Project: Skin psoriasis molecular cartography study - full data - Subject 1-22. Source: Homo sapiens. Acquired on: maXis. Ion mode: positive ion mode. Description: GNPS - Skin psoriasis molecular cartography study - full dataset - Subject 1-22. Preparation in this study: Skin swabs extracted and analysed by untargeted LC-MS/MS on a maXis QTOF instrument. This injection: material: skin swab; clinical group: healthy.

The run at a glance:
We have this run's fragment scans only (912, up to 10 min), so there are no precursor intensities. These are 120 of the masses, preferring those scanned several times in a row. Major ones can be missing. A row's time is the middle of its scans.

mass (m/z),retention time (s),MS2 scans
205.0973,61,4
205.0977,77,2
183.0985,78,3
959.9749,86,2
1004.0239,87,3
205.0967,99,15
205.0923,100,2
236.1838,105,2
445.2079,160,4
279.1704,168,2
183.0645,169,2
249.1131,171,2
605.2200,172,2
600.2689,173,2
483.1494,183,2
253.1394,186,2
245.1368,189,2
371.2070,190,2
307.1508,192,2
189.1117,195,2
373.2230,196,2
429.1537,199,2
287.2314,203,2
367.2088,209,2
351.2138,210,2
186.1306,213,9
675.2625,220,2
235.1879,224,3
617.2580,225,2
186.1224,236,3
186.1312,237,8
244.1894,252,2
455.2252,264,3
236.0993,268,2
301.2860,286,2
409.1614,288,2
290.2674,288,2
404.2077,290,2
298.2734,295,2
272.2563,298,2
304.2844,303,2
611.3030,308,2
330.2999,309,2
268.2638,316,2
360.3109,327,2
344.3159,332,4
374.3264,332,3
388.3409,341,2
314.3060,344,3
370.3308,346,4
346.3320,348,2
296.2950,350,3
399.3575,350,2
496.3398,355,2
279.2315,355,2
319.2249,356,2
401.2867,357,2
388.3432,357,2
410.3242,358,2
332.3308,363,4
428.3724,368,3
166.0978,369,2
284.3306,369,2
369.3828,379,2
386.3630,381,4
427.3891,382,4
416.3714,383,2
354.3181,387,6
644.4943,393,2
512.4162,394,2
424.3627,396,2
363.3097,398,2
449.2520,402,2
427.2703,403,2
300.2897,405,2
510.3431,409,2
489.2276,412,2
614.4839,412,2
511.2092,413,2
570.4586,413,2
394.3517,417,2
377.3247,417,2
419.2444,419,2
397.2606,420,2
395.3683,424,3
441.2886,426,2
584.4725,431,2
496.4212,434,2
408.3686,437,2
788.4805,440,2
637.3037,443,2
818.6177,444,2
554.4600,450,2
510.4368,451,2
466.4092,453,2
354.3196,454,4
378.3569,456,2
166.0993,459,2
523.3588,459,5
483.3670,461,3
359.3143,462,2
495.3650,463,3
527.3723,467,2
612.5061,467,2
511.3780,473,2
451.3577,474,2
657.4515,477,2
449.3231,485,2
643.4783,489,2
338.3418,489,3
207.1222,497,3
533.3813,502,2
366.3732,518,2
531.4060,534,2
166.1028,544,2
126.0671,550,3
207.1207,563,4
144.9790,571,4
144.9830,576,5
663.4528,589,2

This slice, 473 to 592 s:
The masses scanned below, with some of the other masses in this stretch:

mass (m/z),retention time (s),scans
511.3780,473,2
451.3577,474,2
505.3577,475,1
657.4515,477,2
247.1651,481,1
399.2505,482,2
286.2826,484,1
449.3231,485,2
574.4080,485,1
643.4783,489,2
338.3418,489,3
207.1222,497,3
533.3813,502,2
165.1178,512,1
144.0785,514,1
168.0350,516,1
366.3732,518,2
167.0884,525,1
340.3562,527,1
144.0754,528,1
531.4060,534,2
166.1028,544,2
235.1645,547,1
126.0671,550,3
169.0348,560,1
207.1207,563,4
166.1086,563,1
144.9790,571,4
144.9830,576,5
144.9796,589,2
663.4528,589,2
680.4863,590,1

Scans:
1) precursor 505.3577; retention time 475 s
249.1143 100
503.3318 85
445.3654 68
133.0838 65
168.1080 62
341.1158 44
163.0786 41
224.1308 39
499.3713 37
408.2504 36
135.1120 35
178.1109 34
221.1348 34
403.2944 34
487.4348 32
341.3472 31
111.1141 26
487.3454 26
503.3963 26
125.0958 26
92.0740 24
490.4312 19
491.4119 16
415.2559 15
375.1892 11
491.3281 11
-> Mass differences fit H2O to 487.3454. Small ions: 135.1120 C5H15N2O2+.

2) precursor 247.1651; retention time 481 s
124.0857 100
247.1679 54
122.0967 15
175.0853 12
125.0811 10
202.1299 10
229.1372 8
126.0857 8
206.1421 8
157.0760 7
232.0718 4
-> Tentative composition C12H19N6+. This scan alone may not settle the call. Estimated probability 0.71.
Peak assignments:
247.1679 = C12H19N6+ (precursor)
175.0853 = C8H9N5+•
157.0760 = C10H9N2+
125.0811 = C5H9N4+
124.0857 = C6H10N3+
122.0967 = C8H12N+

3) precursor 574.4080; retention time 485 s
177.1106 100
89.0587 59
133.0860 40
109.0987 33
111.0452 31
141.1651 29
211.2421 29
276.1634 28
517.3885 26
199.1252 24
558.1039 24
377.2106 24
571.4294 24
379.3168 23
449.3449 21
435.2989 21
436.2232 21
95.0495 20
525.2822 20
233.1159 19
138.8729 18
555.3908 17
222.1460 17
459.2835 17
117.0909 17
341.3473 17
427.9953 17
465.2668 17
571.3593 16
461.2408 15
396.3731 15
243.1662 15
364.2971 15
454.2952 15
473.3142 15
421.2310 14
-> Small ions: 111.0452 C6H7O2+, 89.0587 C4H9O2+.

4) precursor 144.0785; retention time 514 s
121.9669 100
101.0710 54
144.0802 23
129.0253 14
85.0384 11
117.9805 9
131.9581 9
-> Small ions: 101.0710 C4H9N2O+.

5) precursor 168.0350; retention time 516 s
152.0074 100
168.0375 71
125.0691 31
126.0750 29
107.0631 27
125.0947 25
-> Tentative composition C5H6N5S+. This scan alone may not settle the call.

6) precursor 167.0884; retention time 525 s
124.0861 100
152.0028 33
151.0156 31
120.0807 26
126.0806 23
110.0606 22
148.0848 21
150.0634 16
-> Unassigned.

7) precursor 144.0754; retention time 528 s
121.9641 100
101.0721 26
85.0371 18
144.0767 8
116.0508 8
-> Tentative composition C5H10N3O2+. This ion alone may not settle the call. Much of the strong signal is not assigned to this ion.

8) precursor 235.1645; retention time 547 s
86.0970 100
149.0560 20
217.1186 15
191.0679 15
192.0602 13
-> Small ions: 86.0970 C5H12N+. Tentative formulas, best first: C10H23N2O4+ 0.19.

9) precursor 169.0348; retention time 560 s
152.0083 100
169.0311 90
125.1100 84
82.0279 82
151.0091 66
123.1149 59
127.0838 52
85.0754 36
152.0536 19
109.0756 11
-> Ion C5H5N4O3+, likely [M+H]+ of C5H4N4O3; structure open.

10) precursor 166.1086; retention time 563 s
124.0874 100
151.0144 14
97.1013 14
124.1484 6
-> Ion C7H12N5+, likely [M+H]+ of C7H11N5; structure open. Estimated probability 0.91.
Peak assignments:
124.0874 = C6H10N3+
Structure candidates for C7H11N5 [M+H]+, most likely first:
2-(4,6-dimethylpyrimidin-2-yl)guanidine, Cc1cc(C)nc(N=C(N)N)n1: 0.09
1,2-dimethylimidazo[1,2-c]imidazole-5,7-diamine, Cc1cn2c(N)nc(N)c2n1C: 0.03
something else: 0.88

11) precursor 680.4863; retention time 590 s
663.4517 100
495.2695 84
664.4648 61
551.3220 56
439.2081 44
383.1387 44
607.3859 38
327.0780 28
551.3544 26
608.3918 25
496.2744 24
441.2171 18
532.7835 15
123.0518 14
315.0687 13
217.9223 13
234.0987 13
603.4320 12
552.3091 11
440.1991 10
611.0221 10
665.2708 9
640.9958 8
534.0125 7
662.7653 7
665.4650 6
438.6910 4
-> Ion formula C42H67NO4P+; adduct and structure open. Estimated probability 0.94. Likely class: Organic phosphoric acids and derivatives.
Peak assignments:
664.4648 = C42H65O4P+•
663.4517 = C42H64O4P+
607.3859 = C38H56O4P+
551.3544 = C34H50NO3P+•
441.2171 = C26H34O4P+
440.1991 = C25H31NO4P+
383.1387 = C22H24O4P+

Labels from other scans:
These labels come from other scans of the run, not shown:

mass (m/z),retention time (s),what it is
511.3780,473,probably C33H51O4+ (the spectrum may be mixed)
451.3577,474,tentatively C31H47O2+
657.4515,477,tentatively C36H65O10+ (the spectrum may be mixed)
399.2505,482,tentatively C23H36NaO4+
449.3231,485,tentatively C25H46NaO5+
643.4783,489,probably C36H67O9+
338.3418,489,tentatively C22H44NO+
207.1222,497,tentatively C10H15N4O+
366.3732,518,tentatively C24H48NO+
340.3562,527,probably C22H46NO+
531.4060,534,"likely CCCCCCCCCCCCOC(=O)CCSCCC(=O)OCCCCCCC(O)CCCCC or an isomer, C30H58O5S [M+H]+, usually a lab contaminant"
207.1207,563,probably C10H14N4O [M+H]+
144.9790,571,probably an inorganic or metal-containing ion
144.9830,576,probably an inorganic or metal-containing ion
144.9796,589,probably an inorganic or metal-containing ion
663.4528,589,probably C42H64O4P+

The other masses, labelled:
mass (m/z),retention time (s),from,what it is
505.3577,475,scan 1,no label
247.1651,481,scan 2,tentatively C12H19N6+
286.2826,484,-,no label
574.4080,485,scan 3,no label
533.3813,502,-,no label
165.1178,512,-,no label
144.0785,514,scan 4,no label
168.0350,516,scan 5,tentatively C5H6N5S+
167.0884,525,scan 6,no label
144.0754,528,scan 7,tentatively C5H10N3O2+ (the spectrum may be mixed)
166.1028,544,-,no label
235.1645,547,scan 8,no label
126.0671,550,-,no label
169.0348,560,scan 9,probably C5H4N4O3 [M+H]+
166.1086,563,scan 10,probably C7H11N5 [M+H]+
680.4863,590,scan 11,C42H67NO4P+